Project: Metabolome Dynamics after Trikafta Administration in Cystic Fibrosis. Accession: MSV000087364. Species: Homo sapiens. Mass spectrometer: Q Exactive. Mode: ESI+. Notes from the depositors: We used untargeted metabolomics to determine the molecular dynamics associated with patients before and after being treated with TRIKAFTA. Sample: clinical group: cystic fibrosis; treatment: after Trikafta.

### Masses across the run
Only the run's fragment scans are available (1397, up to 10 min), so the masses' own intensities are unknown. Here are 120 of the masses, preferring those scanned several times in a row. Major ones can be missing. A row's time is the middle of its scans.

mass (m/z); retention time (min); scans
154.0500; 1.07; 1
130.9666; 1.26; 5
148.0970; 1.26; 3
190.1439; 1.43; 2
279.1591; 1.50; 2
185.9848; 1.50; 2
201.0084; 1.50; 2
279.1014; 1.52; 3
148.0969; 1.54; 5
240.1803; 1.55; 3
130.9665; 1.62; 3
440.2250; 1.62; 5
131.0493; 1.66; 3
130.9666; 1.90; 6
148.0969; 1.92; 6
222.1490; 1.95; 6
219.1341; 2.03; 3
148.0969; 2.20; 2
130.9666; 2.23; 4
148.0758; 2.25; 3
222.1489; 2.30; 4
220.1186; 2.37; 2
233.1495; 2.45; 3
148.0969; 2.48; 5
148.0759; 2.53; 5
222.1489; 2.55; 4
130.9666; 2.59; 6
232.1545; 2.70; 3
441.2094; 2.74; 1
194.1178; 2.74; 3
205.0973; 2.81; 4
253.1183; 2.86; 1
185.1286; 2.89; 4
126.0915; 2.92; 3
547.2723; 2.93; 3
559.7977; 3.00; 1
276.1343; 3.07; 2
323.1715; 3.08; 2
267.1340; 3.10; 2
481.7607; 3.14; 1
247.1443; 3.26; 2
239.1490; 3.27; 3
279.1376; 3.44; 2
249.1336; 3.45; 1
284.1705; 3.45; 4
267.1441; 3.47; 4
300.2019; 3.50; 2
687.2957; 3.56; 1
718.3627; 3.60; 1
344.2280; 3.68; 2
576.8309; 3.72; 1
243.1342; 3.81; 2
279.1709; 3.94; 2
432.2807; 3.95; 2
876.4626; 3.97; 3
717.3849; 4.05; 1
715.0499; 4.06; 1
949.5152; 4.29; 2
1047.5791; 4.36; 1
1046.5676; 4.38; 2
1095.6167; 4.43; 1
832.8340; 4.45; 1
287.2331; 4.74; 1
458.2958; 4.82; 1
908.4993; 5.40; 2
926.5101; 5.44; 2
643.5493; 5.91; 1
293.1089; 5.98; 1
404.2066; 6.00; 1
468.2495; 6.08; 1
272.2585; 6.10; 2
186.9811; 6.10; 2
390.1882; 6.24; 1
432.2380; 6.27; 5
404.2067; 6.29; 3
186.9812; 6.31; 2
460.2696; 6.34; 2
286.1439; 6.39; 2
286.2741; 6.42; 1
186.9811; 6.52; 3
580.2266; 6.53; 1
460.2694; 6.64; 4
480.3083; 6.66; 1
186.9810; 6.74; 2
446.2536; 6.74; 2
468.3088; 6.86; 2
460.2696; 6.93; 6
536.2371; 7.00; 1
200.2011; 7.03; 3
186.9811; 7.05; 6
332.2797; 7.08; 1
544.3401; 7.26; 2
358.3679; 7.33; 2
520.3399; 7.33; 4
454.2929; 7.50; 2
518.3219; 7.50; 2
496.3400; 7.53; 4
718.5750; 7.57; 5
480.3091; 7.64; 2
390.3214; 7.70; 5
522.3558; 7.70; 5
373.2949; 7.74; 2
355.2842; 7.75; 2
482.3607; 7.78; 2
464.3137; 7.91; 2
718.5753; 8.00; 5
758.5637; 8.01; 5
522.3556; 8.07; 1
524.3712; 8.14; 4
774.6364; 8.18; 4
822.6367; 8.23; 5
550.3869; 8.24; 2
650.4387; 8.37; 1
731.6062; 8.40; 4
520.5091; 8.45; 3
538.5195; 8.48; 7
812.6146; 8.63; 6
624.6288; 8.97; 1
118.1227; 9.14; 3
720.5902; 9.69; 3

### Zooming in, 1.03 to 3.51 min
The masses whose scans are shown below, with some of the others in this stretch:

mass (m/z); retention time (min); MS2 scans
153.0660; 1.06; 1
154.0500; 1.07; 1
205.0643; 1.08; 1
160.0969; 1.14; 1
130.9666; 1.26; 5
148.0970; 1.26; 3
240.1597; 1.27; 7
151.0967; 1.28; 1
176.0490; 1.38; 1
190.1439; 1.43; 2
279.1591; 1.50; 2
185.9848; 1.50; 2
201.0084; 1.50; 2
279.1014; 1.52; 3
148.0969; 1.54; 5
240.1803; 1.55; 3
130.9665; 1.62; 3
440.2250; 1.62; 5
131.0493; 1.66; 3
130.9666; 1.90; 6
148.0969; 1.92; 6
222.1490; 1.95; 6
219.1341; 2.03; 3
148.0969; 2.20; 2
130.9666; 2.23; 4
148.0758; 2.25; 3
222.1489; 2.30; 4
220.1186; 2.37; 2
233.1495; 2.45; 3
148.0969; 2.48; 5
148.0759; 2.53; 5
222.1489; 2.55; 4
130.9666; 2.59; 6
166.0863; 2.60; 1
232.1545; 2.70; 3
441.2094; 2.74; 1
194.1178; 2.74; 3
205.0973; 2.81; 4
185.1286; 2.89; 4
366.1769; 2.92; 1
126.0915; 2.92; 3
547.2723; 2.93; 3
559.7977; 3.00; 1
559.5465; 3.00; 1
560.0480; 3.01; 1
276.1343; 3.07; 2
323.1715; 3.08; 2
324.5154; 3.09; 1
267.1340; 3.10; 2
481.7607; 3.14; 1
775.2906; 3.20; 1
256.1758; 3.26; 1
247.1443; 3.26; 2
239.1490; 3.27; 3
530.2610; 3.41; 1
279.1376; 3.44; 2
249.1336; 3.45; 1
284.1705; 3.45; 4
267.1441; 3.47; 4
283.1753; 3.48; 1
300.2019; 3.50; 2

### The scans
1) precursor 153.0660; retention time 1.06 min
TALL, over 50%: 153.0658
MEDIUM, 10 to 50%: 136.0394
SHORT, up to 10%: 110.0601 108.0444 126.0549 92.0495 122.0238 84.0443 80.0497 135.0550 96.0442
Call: [M+H]+ of C7H8N2O2: N1-Methyl-2-pyridone-5-carboxamide, Cn1cc(C(N)=O)ccc1=O. Class: Pyridines and derivatives.
Candidates for C7H8N2O2 [M+H]+, with the chance of each: N1-Methyl-2-pyridone-5-carboxamide, Cn1cc(C(N)=O)ccc1=O: 0.95 | not listed: 0.05
Assigned peaks: 80.0497 = C5H6N+ | 84.0443 = C4H6NO+ | 92.0495 = C6H6N+ | 96.0442 = C5H6NO+ | 108.0444 = C6H6NO+ | 110.0601 = C6H8NO+ | 122.0238 = C6H4NO2+ | 126.0549 = C6H8NO2+ | 135.0550 = C7H7N2O+ | 136.0394 = C7H6NO2+ | 153.0658 = C7H9N2O2+ (precursor)

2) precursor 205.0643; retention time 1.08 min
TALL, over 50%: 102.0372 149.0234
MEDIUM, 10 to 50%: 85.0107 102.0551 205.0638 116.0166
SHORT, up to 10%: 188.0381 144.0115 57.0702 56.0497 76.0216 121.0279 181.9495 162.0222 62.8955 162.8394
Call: C7H13N2O3S+; most likely C7H12N2O3S as [M+H]+. No structure assigned. Class: Carboxylic acids and derivatives.
Candidates for C7H12N2O3S [M+H]+, with the chance of each: 2-[(2-methyl-1,3-thiazolidine-4-carbonyl)amino]acetic acid, CC1NC(C(=O)NCC(=O)O)CS1: 0.24 | C=CSCC(N)C(=O)NCC(=O)O (in silico): 0.04 | not listed: 0.72
Assigned peaks: 56.0497 = C3H6N+ | 57.0702 = C4H9+ | 76.0216 = C2H6NS+ | 85.0107 = C4H5S+ | 102.0372 = C4H8NS+ | 102.0551 = C4H8NO2+ | 116.0166 = C4H6NOS+ | 121.0279 = C7H5O2+ | 144.0115 = C5H6NO2S+ | 188.0381 = C7H10NO3S+ | 205.0638 = C7H13N2O3S+ (precursor)

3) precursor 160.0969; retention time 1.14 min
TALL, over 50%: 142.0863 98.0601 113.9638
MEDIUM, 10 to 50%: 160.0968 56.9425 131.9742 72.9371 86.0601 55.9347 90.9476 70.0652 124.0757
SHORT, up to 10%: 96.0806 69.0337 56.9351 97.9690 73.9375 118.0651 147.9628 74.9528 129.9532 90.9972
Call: Composition C7H14NO3+; not identified further. This ion alone may not settle the call.
Assigned peaks: 69.0337 = C4H5O+ | 70.0652 = C4H8N+ | 86.0601 = C4H8NO+ | 96.0806 = C6H10N+ | 98.0601 = C5H8NO+ | 124.0757 = C7H10NO+ | 142.0863 = C7H12NO2+ | 160.0968 = C7H14NO3+ (precursor)

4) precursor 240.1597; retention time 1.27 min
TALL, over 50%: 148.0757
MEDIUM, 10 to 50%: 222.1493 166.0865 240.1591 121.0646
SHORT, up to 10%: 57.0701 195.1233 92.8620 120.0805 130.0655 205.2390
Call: [M+H]+ of C13H21NO3: Salbutamol, CC(C)(C)NCC(O)c1ccc(O)c(CO)c1. Some main peaks are unassigned, so the spectrum may be mixed.

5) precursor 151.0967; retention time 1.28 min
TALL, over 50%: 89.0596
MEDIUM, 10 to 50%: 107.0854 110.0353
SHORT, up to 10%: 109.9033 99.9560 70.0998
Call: C6H15O4+; most likely C6H14O4 as [M+H]+. No structure assigned.
Candidates for C6H14O4 [M+H]+, with the chance of each: Triethylene glycol, OCCOCCOCCO: 0.49 | not listed: 0.51
Assigned peaks: 89.0596 = C4H9O2+

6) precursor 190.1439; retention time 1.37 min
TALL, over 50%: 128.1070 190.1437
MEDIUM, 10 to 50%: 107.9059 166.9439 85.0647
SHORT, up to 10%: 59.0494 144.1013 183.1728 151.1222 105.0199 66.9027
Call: C9H20NO3+; most likely C9H19NO3 as [M+H]+. No structure assigned. A better scan would help confirm this.
Assigned peaks: 59.0494 = C3H7O+ | 85.0647 = C5H9O+ | 128.1070 = C7H14NO+ | 144.1013 = C7H14NO2+ | 190.1437 = C9H20NO3+ (precursor)

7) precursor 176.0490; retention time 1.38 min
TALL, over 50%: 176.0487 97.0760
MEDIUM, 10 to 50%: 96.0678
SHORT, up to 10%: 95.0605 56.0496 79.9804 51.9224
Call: C5H10N3O2S+; most likely C5H9N3O2S as [M+H]+. No structure assigned.
Candidates for C5H9N3O2S [M+H]+, with the chance of each: 1-methyl-2H-pyrazine-3-sulfonamide, CN1C=CN=C(S(N)(=O)=O)C1: 0.16 | 2,4-dimethylimidazole-1-sulfonamide, Cc1cn(S(N)(=O)=O)c(C)n1: 0.06 | not listed: 0.78
Assigned peaks: 56.0496 = C3H6N+ | 95.0605 = C5H7N2+ | 97.0760 = C5H9N2+ | 176.0487 = C5H10N3O2S+ (precursor)

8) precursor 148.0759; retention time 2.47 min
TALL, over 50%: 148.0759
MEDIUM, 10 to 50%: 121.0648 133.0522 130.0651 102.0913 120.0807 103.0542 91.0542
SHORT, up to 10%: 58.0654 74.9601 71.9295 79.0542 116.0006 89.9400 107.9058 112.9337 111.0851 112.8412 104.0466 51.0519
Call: Composition C9H10NO+; not identified further. Possibly formed in the source.
Assigned peaks: 79.0542 = C6H7+ | 91.0542 = C7H7+ | 103.0542 = C8H7+ | 120.0807 = C8H10N+ | 121.0648 = C8H9O+ | 130.0651 = C9H8N+ | 133.0522 = C8H7NO+• | 148.0759 = C9H10NO+ (precursor)

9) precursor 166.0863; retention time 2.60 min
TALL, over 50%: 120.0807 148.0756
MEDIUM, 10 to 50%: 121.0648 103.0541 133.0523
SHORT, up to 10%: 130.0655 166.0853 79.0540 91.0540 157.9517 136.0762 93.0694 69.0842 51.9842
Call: Composition C9H12NO2+; not identified further. Possibly formed in the source.
Assigned peaks: 79.0540 = C6H7+ | 91.0540 = C7H7+ | 103.0541 = C8H7+ | 120.0807 = C8H10N+ | 121.0648 = C8H9O+ | 130.0655 = C9H8N+ | 133.0523 = C8H7NO+• | 148.0756 = C9H10NO+ | 166.0853 = C9H12NO2+ (precursor)

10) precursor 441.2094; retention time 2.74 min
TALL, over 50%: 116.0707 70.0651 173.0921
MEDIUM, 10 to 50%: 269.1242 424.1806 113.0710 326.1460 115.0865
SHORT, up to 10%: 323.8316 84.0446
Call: C18H29N6O7+; most likely C18H28N6O7 as [M+H]+. No structure assigned. Class: Polypeptides.
Candidates for C18H28N6O7 [M+H]+, with the chance of each: NC(=O)NCCCC(NC(=O)C1CCC(=O)N1)C(=O)NCC(=O)N1CCCC1C(=O)O (in silico): 0.22 | not listed: 0.78
Assigned peaks: 70.0651 = C4H8N+ | 84.0446 = C4H6NO+ | 113.0710 = C5H9N2O+ | 115.0865 = C5H11N2O+ | 116.0707 = C5H10NO2+ | 173.0921 = C7H13N2O3+ | 269.1242 = C11H17N4O4+ | 326.1460 = C13H20N5O5+

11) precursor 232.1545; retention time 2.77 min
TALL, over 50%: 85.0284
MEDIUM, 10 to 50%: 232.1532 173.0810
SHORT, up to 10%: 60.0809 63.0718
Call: Composition C11H22NO4+; not identified further. Class: Fatty Acyls.
Assigned peaks: 60.0809 = C3H10N+ | 85.0284 = C4H5O2+ | 173.0810 = C8H13O4+ | 232.1532 = C11H22NO4+ (precursor)

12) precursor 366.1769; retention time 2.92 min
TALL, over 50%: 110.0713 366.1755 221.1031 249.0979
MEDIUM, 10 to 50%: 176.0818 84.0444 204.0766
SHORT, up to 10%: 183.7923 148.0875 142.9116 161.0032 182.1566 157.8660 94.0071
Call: Composition C16H24N5O5+; not identified further. Class: Polypeptides.
Assigned peaks: 84.0444 = C4H6NO+ | 110.0713 = C5H8N3+ | 148.0875 = C8H10N3+ | 176.0818 = C9H10N3O+ | 204.0766 = C10H10N3O2+ | 221.1031 = C10H13N4O2+ | 249.0979 = C11H13N4O3+ | 366.1755 = C16H24N5O5+ (precursor)

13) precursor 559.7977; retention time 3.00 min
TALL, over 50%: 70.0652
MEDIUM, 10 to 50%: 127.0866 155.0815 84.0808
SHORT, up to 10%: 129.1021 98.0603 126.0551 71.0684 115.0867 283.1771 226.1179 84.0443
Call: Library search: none. No confident formula. Low-mass fragments fit 155.0815 C7H11N2O2+, 129.1021 C6H13N2O+, 127.0866 C6H11N2O+, 98.0603 C5H8NO+, 84.0808 C5H10N+, 70.0652 C4H8N+.

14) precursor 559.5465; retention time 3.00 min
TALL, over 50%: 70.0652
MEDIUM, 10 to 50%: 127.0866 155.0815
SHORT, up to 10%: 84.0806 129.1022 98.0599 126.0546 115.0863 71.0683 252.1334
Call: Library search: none. No confident formula. Low-mass fragments fit 155.0815 C7H11N2O2+, 129.1022 C6H13N2O+, 127.0866 C6H11N2O+, 98.0599 C5H8NO+, 84.0806 C5H10N+, 70.0652 C4H8N+.

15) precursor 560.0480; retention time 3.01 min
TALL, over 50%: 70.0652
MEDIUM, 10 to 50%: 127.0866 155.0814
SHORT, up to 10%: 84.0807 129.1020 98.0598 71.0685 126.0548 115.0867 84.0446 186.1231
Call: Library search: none. Ranked ion formulas (unconfirmed): C15H18N3O20+ 0.11. Low-mass fragments fit 155.0814 C7H11N2O2+, 129.1020 C6H13N2O+, 127.0866 C6H11N2O+, 98.0598 C5H8NO+, 84.0807 C5H10N+, 70.0652 C4H8N+.

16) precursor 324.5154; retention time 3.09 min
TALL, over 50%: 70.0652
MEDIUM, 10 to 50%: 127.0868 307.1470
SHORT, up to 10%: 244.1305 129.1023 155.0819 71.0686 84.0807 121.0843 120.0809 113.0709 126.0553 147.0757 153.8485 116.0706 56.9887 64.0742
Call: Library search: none. No confident formula. Low-mass fragments fit 84.0807 C5H10N+, 70.0652 C4H8N+.

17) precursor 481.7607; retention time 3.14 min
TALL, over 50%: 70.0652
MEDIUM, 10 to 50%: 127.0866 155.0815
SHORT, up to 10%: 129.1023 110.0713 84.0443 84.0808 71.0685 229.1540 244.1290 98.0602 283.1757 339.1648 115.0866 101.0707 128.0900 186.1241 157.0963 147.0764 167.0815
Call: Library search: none. No confident formula. Low-mass fragments fit 155.0815 C7H11N2O2+, 129.1023 C6H13N2O+, 127.0866 C6H11N2O+, 110.0713 C5H8N3+, 84.0443 C4H6NO+, 70.0652 C4H8N+.

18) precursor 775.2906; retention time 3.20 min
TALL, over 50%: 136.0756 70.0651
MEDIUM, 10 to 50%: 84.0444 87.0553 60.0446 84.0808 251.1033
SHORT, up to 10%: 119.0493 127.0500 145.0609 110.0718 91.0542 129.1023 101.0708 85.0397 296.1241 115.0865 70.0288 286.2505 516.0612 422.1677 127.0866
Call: Best ion formula, uncertain: C33H43N8O14+.
Assigned peaks: 60.0446 = C2H6NO+ | 70.0288 = C3H4NO+ | 70.0651 = C4H8N+ | 84.0444 = C4H6NO+ | 84.0808 = C5H10N+ | 85.0397 = C3H5N2O+ | 87.0553 = C3H7N2O+ | 91.0542 = C7H7+ | 101.0708 = C4H9N2O+ | 110.0718 = C5H8N3+ | 115.0865 = C5H11N2O+ | 119.0493 = C8H7O+ | 127.0500 = C5H7N2O2+ | 127.0866 = C6H11N2O+ | 129.1023 = C6H13N2O+ | 136.0756 = C8H10NO+ | 145.0609 = C5H9N2O3+ | 296.1241 = C13H18N3O5+ | 422.1677 = C18H24N5O7+

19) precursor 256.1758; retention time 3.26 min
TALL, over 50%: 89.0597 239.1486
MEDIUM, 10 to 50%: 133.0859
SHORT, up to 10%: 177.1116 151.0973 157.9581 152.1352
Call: [M+NH4]+ of C10H22O6: pentaethylene glycol, OCCOCCOCCOCCOCCO. Class: Organooxygen compounds.
Candidates for C10H22O6 [M+NH4]+, with the chance of each: pentaethylene glycol, OCCOCCOCCOCCOCCO: 0.91 | not listed: 0.09
Assigned peaks: 89.0597 = C4H9O2+ | 133.0859 = C6H13O3+ | 177.1116 = C8H17O4+ | 239.1486 = C10H23O6+

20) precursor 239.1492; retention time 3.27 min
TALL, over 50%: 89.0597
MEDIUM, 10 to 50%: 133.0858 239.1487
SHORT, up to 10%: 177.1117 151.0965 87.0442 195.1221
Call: Elutes with scan 19, and together they fit one molecule, C10H22O6, as [M+NH4]+ there and [M+H]+ here. So this ion is probably C10H23O6+.
Assigned peaks: 89.0597 = C4H9O2+ | 133.0858 = C6H13O3+ | 151.0965 = C6H15O4+ | 177.1117 = C8H17O4+ | 239.1487 = C10H23O6+ (precursor)

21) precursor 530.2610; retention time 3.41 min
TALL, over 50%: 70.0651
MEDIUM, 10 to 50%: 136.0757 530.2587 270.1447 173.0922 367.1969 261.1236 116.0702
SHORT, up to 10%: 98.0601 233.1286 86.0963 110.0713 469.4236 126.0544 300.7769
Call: C26H36N5O7+; most likely C26H35N5O7 as [M+H]+. No structure assigned.
Candidates for C26H35N5O7 [M+H]+, with the chance of each: NC(Cc1ccc(O)cc1)C(=O)N1CCCC1C(=O)N1CCCC1C(=O)NCC(=O)N1CCCC1C(=O)O (in silico): 0.19 | not listed: 0.81
Assigned peaks: 70.0651 = C4H8N+ | 86.0963 = C5H12N+ | 98.0601 = C5H8NO+ | 110.0713 = C5H8N3+ | 116.0702 = C5H10NO2+ | 126.0544 = C6H8NO2+ | 136.0757 = C8H10NO+ | 173.0922 = C7H13N2O3+ | 233.1286 = C13H17N2O2+ | 261.1236 = C14H17N2O3+ | 270.1447 = C12H20N3O4+ | 367.1969 = C17H27N4O5+ | 530.2587 = C26H36N5O7+ (precursor)

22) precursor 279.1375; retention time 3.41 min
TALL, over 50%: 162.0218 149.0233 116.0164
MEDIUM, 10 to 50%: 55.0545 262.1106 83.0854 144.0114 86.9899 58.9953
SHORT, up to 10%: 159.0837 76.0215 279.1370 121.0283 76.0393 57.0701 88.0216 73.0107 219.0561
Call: Composition C11H23N2O4S+; not identified further. Class: Carboxylic acids and derivatives.
Assigned peaks: 55.0545 = C4H7+ | 58.9953 = C2H3S+ | 76.0215 = C2H6NS+ | 83.0854 = C6H11+ | 86.9899 = C3H3OS+ | 116.0164 = C4H6NOS+ | 144.0114 = C5H6NO2S+ | 149.0233 = C8H5O3+ | 159.0837 = C8H15OS+ | 162.0218 = C5H8NO3S+ | 262.1106 = C11H20NO4S+ | 279.1370 = C11H23N2O4S+ (precursor)

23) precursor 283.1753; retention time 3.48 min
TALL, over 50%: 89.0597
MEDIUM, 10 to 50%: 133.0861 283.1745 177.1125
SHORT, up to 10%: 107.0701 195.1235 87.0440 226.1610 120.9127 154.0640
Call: Level 2: Hexaethylene glycol | C12H26O7 | [M+H]+ | OCCOCCOCCOCCOCCOCCO.
Assigned peaks: 87.0440 = C4H7O2+ | 89.0597 = C4H9O2+ | 133.0861 = C6H13O3+ | 177.1125 = C8H17O4+ | 195.1235 = C8H19O5+ | 283.1745 = C12H27O7+ (precursor)

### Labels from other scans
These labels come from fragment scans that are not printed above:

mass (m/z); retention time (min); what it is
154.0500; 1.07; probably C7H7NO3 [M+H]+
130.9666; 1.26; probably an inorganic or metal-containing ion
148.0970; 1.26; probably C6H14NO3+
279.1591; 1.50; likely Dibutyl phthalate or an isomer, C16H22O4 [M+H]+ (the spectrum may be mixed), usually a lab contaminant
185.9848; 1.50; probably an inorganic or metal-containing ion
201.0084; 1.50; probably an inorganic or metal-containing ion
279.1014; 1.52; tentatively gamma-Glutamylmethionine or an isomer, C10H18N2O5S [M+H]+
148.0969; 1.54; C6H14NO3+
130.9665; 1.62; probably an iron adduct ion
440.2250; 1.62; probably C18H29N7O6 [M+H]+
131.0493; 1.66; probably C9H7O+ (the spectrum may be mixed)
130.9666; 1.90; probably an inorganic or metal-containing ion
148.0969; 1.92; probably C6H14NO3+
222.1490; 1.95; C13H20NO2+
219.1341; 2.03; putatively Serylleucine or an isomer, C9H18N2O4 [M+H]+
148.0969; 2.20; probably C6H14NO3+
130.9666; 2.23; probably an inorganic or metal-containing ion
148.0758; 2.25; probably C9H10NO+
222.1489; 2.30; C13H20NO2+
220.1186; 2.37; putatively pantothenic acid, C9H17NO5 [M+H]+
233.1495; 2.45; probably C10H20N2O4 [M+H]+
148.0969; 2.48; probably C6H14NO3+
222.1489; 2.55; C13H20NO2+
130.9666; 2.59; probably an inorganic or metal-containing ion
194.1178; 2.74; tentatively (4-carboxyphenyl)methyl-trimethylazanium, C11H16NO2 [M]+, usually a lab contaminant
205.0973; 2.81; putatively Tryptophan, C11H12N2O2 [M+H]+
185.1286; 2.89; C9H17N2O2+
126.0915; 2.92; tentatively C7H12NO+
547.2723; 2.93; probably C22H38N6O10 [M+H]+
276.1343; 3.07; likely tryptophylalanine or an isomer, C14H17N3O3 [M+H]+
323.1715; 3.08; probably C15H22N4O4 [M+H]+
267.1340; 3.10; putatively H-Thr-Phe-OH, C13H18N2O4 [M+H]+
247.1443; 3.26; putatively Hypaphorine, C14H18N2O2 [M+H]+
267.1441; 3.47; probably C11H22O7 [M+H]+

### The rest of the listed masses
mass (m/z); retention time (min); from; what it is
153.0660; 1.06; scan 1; N1-Methyl-2-pyridone-5-carboxamide, C7H8N2O2 [M+H]+
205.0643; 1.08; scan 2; probably C7H12N2O3S [M+H]+
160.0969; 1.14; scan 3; probably C7H14NO3+
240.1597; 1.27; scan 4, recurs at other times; likely Salbutamol, C13H21NO3 [M+H]+ (the spectrum may be mixed) (perhaps background, or a peak's tail)
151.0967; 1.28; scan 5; probably C6H14O4 [M+H]+
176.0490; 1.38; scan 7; probably C5H9N3O2S [M+H]+
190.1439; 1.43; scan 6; probably C9H19NO3 [M+H]+
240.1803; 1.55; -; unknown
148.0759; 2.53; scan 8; C9H10NO+
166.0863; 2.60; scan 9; C9H12NO2+
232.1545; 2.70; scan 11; C11H22NO4+
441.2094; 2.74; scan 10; probably C18H28N6O7 [M+H]+
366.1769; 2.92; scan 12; C16H24N5O5+
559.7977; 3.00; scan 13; unknown
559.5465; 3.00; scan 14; unknown
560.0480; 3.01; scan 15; unknown
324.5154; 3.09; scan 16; unknown
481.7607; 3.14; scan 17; unknown
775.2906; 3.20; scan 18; tentatively C33H43N8O14+
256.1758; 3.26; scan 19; pentaethylene glycol, C10H22O6 [M+NH4]+, usually a lab contaminant
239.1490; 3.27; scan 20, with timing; probably [M+H]+ of the molecule that gives 256.1758 (pentaethylene glycol), usually a lab contaminant
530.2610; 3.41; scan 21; probably C26H35N5O7 [M+H]+
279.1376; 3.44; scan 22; C11H23N2O4S+
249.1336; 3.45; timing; probably [M+H-H2O]+ of the molecule that gives 267.1441 (C11H22O7)
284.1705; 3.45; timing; probably [M+NH4]+ of the molecule that gives 267.1441 (C11H22O7)
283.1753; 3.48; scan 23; putatively Hexaethylene glycol, C12H26O7 [M+H]+, usually a lab contaminant
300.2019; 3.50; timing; probably [M+NH4]+ of the molecule that gives 283.1753 (putatively Hexaethylene glycol), usually a lab contaminant

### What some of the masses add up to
- At 3.26 min, 2 masses probably come from one molecule, pentaethylene glycol (C10H22O6), usually a lab contaminant: 256.1758 [M+NH4]+ and 239.1490 [M+H]+.
- At 3.47 min, 3 masses probably come from one molecule, C11H22O7: 267.1441 [M+H]+, 284.1705 [M+NH4]+ and 249.1336 [M+H-H2O]+.
- At 3.48 min, 2 masses probably come from one molecule, putatively Hexaethylene glycol (C12H26O7), usually a lab contaminant: 283.1753 [M+H]+ and 300.2019 [M+NH4]+.